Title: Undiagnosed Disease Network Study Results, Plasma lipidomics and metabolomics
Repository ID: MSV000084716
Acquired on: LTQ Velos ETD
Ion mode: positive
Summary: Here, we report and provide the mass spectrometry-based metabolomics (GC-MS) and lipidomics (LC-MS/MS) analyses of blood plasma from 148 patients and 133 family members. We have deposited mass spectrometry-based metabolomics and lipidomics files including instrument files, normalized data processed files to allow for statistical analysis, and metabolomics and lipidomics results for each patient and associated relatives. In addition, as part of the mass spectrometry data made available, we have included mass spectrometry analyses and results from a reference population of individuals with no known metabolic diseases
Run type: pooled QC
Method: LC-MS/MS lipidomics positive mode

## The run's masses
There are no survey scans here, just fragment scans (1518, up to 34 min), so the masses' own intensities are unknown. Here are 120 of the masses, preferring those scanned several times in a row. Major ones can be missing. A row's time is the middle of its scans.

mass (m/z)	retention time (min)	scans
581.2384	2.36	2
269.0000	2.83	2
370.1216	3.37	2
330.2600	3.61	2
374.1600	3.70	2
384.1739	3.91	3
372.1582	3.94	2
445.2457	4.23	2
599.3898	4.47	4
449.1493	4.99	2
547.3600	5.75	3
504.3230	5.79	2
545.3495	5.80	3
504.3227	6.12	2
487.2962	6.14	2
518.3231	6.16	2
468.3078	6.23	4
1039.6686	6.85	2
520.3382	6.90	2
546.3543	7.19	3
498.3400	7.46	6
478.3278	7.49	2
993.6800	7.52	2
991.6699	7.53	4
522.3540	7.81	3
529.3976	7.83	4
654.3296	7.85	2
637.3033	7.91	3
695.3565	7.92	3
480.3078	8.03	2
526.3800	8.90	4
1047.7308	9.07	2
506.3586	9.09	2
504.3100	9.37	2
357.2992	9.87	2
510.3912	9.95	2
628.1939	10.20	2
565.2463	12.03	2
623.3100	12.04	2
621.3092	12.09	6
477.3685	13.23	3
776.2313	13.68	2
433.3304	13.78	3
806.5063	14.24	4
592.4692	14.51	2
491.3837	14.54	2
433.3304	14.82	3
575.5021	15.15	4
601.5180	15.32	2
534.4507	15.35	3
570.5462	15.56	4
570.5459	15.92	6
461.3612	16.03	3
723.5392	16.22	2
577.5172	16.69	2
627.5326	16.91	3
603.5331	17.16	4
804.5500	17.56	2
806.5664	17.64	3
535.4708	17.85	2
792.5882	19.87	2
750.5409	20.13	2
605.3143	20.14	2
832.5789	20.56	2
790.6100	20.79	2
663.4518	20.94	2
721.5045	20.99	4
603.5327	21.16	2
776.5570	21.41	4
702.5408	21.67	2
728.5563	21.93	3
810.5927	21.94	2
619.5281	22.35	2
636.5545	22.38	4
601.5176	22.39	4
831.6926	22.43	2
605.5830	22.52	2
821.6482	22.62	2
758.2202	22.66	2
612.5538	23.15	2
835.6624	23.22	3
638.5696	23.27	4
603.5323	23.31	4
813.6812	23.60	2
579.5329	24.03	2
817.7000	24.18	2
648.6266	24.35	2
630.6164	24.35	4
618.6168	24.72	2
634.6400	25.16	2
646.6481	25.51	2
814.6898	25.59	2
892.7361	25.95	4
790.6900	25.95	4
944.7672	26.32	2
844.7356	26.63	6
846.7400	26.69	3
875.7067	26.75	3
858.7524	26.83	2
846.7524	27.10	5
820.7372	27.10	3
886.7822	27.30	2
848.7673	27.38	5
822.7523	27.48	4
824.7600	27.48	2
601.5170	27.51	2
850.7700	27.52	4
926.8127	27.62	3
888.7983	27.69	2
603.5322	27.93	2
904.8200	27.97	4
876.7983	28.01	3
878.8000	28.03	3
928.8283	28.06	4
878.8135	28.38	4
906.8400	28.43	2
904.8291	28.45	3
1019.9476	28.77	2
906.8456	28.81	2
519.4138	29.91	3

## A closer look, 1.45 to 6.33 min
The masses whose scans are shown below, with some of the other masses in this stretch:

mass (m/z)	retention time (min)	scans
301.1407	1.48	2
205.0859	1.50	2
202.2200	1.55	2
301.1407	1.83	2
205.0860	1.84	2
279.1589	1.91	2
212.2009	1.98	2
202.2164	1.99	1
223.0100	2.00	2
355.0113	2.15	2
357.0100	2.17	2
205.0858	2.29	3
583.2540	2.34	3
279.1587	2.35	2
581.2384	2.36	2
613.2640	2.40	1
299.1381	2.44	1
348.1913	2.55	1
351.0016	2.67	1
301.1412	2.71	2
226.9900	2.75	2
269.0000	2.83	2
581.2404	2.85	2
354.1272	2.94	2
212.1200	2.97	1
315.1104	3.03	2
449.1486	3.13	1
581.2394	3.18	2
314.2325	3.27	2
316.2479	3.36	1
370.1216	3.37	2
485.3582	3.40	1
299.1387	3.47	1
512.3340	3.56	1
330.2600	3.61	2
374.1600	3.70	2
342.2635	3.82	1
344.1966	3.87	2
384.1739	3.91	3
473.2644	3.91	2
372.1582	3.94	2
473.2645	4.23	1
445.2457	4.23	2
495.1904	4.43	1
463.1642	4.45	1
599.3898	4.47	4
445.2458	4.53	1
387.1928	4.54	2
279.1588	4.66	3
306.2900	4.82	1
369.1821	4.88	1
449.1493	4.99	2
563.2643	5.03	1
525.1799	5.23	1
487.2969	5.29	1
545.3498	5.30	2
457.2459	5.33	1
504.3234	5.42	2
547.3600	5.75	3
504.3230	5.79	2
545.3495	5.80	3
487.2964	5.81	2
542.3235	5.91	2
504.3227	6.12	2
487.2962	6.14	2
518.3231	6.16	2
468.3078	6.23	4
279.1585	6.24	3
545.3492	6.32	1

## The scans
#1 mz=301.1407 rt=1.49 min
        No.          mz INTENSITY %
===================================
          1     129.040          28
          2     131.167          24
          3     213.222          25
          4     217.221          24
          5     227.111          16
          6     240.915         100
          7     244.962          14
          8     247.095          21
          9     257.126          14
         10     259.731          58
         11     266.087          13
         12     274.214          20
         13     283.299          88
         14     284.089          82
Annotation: The ion is C16H22NaO4+. Another ion of the same compound would help confirm this. Much of the strong signal is not assigned to this ion.

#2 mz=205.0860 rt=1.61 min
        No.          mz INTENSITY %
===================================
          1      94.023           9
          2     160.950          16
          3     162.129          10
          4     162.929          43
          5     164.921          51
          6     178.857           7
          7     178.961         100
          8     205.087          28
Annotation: Reads as inorganic or metal-containing ion.

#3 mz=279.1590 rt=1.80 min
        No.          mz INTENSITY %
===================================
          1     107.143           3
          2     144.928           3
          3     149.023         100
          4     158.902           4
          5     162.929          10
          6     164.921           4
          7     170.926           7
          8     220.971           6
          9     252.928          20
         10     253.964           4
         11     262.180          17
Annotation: Ion C16H23O4+, likely [M+H]+ of C16H22O4; structure open. Class: Benzene and substituted derivatives. This scan alone may not settle the call.
Peak formulas, by exact mass:
- 149.023 C8H5O3+

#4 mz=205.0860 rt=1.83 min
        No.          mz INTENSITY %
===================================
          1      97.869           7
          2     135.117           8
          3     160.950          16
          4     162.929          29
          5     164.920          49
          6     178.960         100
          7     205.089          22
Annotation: Reads as inorganic or metal-containing ion.

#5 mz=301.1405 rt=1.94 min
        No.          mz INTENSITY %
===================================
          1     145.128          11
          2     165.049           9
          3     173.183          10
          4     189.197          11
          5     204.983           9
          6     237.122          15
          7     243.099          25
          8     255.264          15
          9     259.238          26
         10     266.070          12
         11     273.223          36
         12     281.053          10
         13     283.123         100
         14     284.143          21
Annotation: The ion is C16H22NaO4+. Another ion of the same compound would help confirm this. Much of the strong signal is not assigned to this ion.

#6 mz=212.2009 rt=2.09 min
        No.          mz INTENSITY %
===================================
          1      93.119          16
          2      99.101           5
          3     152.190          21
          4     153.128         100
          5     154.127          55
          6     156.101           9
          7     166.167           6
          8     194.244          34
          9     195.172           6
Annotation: Tentative composition C13H26NO+. Much of the strong signal is not assigned to this ion.

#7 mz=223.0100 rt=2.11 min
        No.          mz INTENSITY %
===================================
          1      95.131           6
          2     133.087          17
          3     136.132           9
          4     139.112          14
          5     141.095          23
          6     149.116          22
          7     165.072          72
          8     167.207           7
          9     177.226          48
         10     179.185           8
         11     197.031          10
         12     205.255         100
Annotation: No formula scored well. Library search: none.

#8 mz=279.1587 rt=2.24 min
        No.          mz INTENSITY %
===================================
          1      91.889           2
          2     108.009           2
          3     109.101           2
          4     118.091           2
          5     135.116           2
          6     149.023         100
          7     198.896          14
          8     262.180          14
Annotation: Tentatively Dibutyl phthalate, CCCCOC(=O)c1ccccc1C(=O)OCCCC or a related isomer (C16H22O4, [M+H]+). Class: Benzene and substituted derivatives.
Peak formulas, by exact mass:
- 149.023 C8H5O3+

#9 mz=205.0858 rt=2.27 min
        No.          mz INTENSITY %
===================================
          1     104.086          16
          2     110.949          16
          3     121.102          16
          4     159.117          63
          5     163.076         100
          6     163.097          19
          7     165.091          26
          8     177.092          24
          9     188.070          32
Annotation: Tentative composition C12H13O3+.

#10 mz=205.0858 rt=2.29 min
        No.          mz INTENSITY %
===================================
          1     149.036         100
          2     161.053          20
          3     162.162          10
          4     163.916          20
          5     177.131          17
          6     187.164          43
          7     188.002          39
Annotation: Tentative composition C12H13O3+. This scan alone may not settle the call. Much of the strong signal is not assigned to this ion.

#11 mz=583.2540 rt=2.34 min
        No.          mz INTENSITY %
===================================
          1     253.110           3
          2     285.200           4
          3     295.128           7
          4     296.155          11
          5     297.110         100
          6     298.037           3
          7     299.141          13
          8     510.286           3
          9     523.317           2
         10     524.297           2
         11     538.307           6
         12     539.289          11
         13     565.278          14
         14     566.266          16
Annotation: Tentative composition C33H35N4O6+. This scan alone may not settle the call.
Peak formulas, by exact mass:
- 295.128 C14H19N2O5+
- 296.155 C23H20+•
- 297.110 C16H15N3O3+•
- 299.141 C20H17N3+•

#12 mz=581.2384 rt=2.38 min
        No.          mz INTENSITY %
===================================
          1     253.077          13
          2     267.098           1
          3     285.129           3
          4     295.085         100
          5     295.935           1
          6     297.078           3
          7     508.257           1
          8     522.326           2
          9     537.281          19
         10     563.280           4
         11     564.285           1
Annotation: Tentative composition C33H33N4O6+. Class: Tetrapyrroles and derivatives. This scan alone may not settle the call.
Peak formulas, by exact mass:
- 295.085 C17H13NO4+•

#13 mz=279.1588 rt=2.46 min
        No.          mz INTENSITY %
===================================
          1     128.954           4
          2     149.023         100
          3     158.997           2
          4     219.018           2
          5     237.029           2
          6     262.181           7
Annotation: Ion C16H23O4+, likely [M+H]+ of C16H22O4; structure open. Class: Benzene and substituted derivatives.
Peak formulas, by exact mass:
- 149.023 C8H5O3+

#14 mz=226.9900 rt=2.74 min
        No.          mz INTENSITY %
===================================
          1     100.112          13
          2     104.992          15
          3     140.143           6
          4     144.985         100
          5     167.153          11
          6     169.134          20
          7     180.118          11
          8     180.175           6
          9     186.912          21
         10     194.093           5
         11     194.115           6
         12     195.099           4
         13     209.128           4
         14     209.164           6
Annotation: Reads as inorganic or metal-containing ion.

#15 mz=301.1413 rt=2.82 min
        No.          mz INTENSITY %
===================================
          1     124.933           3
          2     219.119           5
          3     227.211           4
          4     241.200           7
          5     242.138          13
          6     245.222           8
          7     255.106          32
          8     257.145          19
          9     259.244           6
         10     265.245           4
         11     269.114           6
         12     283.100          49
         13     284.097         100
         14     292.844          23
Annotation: Tentative composition C16H22NaO4+. This scan alone may not settle the call. Much of the strong signal is not assigned to this ion.

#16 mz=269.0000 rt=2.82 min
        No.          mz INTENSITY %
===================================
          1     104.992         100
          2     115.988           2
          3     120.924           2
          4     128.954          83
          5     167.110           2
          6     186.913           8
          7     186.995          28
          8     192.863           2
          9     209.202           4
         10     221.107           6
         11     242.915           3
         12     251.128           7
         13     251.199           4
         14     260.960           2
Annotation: Tentative composition C10H7Cl2N4O+. This scan alone may not settle the call. Much of the strong signal is not assigned to this ion.

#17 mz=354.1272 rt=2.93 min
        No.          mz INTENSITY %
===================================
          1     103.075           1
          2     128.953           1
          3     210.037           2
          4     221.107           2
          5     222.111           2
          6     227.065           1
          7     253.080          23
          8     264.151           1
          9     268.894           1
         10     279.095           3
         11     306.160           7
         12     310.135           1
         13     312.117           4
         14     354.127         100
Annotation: Ion C19H20N3O2S+, likely [M+H]+ of C19H19N3O2S; structure open. Class: Benzothiazepines.
Ranked candidates for C19H19N3O2S [M+H]+:
- O=C(O)CN1CCN(C2=Nc3ccccc3Sc3ccccc32)CC1 (in silico): 0.22
- other: 0.78
Peak formulas, by exact mass:
- 103.075 C5H11O2+
- 210.037 C13H8NS+
- 221.107 C15H13N2+
- 253.080 C15H13N2S+
- 279.095 C17H15N2S+ (C2H5NO2 lost)
- 306.160 C19H20N3O+ (OS lost)
- 312.117 C17H18N3OS+ (C2H2O lost)
- 354.127 precursor

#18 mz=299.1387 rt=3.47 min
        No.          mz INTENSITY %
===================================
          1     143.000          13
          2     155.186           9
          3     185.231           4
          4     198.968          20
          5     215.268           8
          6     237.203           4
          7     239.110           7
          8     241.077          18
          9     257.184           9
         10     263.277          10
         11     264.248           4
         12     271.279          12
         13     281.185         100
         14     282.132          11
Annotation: Tentative composition C17H19N2O3+. This scan alone may not settle the call. Much of the strong signal is not assigned to this ion.

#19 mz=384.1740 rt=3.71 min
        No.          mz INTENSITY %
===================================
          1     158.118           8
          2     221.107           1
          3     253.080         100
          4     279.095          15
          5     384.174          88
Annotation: C21H25N3O2S, seen as [M+H]+; assigned to Quetiapine, OCCOCCN1CCN(C2=Nc3ccccc3Sc3ccccc32)CC1. Class: Benzothiazepines.
Ranked candidates for C21H25N3O2S [M+H]+:
- Quetiapine, OCCOCCN1CCN(C2=Nc3ccccc3Sc3ccccc32)CC1: 0.93
- other: 0.07
Peak formulas, by exact mass:
- 158.118 C8H16NO2+
- 253.080 C15H13N2S+
- 279.095 C17H15N2S+
- 384.174 precursor

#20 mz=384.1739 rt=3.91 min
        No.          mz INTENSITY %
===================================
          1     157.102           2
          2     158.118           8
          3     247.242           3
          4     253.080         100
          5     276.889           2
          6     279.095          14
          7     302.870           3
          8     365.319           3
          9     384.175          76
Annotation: C21H25N3O2S, seen as [M+H]+; assigned to Quetiapine, OCCOCCN1CCN(C2=Nc3ccccc3Sc3ccccc32)CC1. Class: Benzothiazepines.
Ranked candidates for C21H25N3O2S [M+H]+:
- Quetiapine, OCCOCCN1CCN(C2=Nc3ccccc3Sc3ccccc32)CC1: 0.93
- other: 0.07
Peak formulas, by exact mass:
- 158.118 C8H16NO2+
- 253.080 C15H13N2S+
- 279.095 C17H15N2S+
- 384.175 precursor

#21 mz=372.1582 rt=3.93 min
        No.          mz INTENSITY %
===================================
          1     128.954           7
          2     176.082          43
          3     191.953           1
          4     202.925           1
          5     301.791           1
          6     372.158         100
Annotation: C19H22ClN5O, seen as [M+H]+; assigned to Trazodone, O=c1n(CCCN2CCN(c3cccc(Cl)c3)CC2)nc2ccccn12. Class: Diazinanes.
Ranked candidates for C19H22ClN5O [M+H]+:
- Trazodone, O=c1n(CCCN2CCN(c3cccc(Cl)c3)CC2)nc2ccccn12: 0.97
- other: 0.03
Peak formulas, by exact mass:
- 176.082 C9H10N3O+
- 372.158 precursor

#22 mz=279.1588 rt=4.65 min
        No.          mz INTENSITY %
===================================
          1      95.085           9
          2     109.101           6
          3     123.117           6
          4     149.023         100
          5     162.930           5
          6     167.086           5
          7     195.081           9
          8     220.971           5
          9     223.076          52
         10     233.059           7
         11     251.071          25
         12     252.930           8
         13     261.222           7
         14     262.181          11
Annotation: Ion C16H23O4+, likely [M+H]+ of C16H22O4; structure open. Class: Benzene and substituted derivatives.
Ranked candidates for C16H22O4 [M+H]+:
- Dibutyl phthalate, CCCCOC(=O)c1ccccc1C(=O)OCCCC: 0.11
- Diisobutyl phthalate, CC(C)COC(=O)c1ccccc1C(=O)OCC(C)C: 0.04
- other: 0.85
Peak formulas, by exact mass:
- 95.085 C7H11+
- 109.101 C8H13+
- 123.117 C9H15+
- 149.023 C8H5O3+
- 167.086 C13H11+
- 195.081 C14H11O+

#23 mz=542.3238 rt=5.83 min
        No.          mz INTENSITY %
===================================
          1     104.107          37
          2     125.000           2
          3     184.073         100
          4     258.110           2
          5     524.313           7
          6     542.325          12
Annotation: [M+H]+ of LPC 20:5, C28H48NO7P (rule-based lipid annotation).
Peak formulas, by exact mass:
- 104.107 C5H14NO+
- 184.073 C5H15NO4P+
- 524.313 C28H47NO6P+ (H2O lost)
- 542.325 precursor

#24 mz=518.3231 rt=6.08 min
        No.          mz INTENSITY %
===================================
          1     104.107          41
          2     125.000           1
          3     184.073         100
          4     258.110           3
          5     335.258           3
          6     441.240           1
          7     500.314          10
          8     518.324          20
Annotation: Fragments are those of a lysophosphatidylcholine. Mass fits LPC 18:3, C26H48NO7P, as [M+H]+.
Peak formulas, by exact mass:
- 104.107 C5H14NO+
- 184.073 C5H15NO4P+
- 500.314 C26H47NO6P+ (H2O lost)
- 518.324 precursor

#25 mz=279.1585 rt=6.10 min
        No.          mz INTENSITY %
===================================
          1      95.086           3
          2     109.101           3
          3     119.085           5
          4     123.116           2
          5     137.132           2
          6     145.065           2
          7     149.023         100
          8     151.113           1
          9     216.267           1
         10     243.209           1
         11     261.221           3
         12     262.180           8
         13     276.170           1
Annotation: Tentatively Dibutyl phthalate, CCCCOC(=O)c1ccccc1C(=O)OCCCC or a related isomer (C16H22O4, [M+H]+). Class: Benzene and substituted derivatives.
Peak formulas, by exact mass:
- 119.085 C9H11+
- 149.023 C8H5O3+

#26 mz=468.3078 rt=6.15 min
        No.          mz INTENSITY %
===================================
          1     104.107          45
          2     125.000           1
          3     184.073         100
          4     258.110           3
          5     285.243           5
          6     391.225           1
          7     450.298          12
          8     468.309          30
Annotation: Level 3: LPC 14:0 | C22H46NO7P | [M+H]+.
Peak formulas, by exact mass:
- 104.107 C5H14NO+
- 184.073 C5H15NO4P+
- 285.243 C17H33O3+
- 450.298 C22H45NO6P+ (H2O lost)
- 468.309 precursor

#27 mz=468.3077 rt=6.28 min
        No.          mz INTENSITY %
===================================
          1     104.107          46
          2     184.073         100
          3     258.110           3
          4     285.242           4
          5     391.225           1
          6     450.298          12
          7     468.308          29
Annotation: [M+H]+ of LPC 14:0, C22H46NO7P (rule-based lipid annotation).
Peak formulas, by exact mass:
- 104.107 C5H14NO+
- 184.073 C5H15NO4P+
- 285.242 C17H33O3+
- 450.298 C22H45NO6P+ (H2O lost)
- 468.308 precursor

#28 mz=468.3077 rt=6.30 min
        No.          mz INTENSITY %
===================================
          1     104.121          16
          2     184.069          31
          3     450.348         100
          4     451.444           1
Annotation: The ion is C22H47NO7P+. Much of the strong signal is not assigned to this ion.

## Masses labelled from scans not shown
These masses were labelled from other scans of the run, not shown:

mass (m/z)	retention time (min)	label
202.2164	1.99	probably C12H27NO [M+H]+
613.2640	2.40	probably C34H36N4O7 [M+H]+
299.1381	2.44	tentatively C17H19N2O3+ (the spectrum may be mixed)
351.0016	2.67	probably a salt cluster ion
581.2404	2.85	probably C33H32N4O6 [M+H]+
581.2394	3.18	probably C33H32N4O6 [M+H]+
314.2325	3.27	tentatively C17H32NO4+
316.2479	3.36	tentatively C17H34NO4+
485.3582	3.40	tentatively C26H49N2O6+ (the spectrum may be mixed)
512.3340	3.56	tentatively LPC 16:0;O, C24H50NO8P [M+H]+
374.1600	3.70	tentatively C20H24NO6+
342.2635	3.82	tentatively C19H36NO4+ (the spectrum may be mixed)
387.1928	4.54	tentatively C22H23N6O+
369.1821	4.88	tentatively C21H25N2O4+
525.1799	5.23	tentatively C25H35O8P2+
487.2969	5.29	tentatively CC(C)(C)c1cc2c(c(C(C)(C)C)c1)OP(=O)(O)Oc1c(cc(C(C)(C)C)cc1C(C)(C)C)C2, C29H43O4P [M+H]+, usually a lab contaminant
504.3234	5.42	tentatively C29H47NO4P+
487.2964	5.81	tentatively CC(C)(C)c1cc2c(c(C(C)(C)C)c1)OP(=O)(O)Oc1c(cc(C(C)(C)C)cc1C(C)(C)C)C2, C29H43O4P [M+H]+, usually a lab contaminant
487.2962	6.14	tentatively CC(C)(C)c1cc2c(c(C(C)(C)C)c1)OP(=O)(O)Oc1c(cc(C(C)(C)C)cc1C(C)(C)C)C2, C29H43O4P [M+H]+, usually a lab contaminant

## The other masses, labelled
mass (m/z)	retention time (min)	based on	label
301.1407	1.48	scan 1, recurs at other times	probably C16H22NaO4+ (the spectrum may be mixed) (perhaps background, or a peak's tail)
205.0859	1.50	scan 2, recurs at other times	probably an inorganic or metal-containing ion (perhaps background, or a peak's tail)
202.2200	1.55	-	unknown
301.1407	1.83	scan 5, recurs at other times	probably C16H22NaO4+ (the spectrum may be mixed) (perhaps background, or a peak's tail)
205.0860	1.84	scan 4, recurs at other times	probably an inorganic or metal-containing ion (perhaps background, or a peak's tail)
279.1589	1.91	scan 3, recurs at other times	probably C16H22O4 [M+H]+ (perhaps background, or a peak's tail)
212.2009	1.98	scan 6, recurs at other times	tentatively C13H26NO+ (the spectrum may be mixed) (perhaps background, or a peak's tail)
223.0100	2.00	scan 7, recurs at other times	unknown (perhaps background, or a peak's tail)
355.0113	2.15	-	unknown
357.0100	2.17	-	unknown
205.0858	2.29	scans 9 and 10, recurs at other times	tentatively C12H13O3+ (perhaps background, or a peak's tail)
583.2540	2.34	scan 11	tentatively C33H35N4O6+
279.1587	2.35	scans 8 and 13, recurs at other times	tentatively Dibutyl phthalate or an isomer, C16H22O4 [M+H]+, usually a lab contaminant (perhaps background, or a peak's tail)
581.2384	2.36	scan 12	tentatively C33H33N4O6+
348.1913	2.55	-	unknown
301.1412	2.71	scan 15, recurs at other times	tentatively C16H22NaO4+ (the spectrum may be mixed) (perhaps background, or a peak's tail)
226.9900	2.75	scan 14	probably an inorganic or metal-containing ion
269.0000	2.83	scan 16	tentatively C10H7Cl2N4O+ (the spectrum may be mixed)
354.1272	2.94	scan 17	probably C19H19N3O2S [M+H]+
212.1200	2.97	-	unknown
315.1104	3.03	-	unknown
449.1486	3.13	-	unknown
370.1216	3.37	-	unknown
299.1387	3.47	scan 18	tentatively C17H19N2O3+ (the spectrum may be mixed)
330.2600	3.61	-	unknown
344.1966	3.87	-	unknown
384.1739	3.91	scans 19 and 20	Quetiapine, C21H25N3O2S [M+H]+
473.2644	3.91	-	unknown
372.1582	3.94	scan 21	Trazodone, C19H22ClN5O [M+H]+
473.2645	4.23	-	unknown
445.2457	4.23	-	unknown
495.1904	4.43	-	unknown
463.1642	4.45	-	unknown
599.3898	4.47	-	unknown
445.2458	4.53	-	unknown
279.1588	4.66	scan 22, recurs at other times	probably C16H22O4 [M+H]+ (perhaps background, or a peak's tail)
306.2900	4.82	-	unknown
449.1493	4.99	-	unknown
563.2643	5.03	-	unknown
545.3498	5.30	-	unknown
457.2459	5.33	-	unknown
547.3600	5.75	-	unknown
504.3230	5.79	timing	probably [M+NH4]+ of the molecule that gives 487.2964 (C29H43O4P), usually a lab contaminant
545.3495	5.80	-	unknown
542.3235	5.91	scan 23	LPC 20:5, C28H48NO7P [M+H]+
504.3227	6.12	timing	probably [M+NH4]+ of the molecule that gives 487.2962 (C29H43O4P), usually a lab contaminant
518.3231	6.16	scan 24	LPC 18:3, C26H48NO7P [M+H]+
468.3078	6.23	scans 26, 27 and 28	LPC 14:0, C22H46NO7P [M+H]+
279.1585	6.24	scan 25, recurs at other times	tentatively Dibutyl phthalate or an isomer, C16H22O4 [M+H]+, usually a lab contaminant (perhaps background, or a peak's tail)
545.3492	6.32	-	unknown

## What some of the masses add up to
- At 5.81 min, 2 masses probably come from one molecule, tentatively CC(C)(C)c1cc2c(c(C(C)(C)C)c1)OP(=O)(O)Oc1c(cc(C(C)(C)C)cc1C(C)(C)C)C2 (C29H43O4P), usually a lab contaminant: 487.2964 [M+H]+ and 504.3230 [M+NH4]+.
- At 6.14 min, 2 masses probably come from one molecule, tentatively CC(C)(C)c1cc2c(c(C(C)(C)C)c1)OP(=O)(O)Oc1c(cc(C(C)(C)C)cc1C(C)(C)C)C2 (C29H43O4P), usually a lab contaminant: 487.2962 [M+H]+ and 504.3227 [M+NH4]+.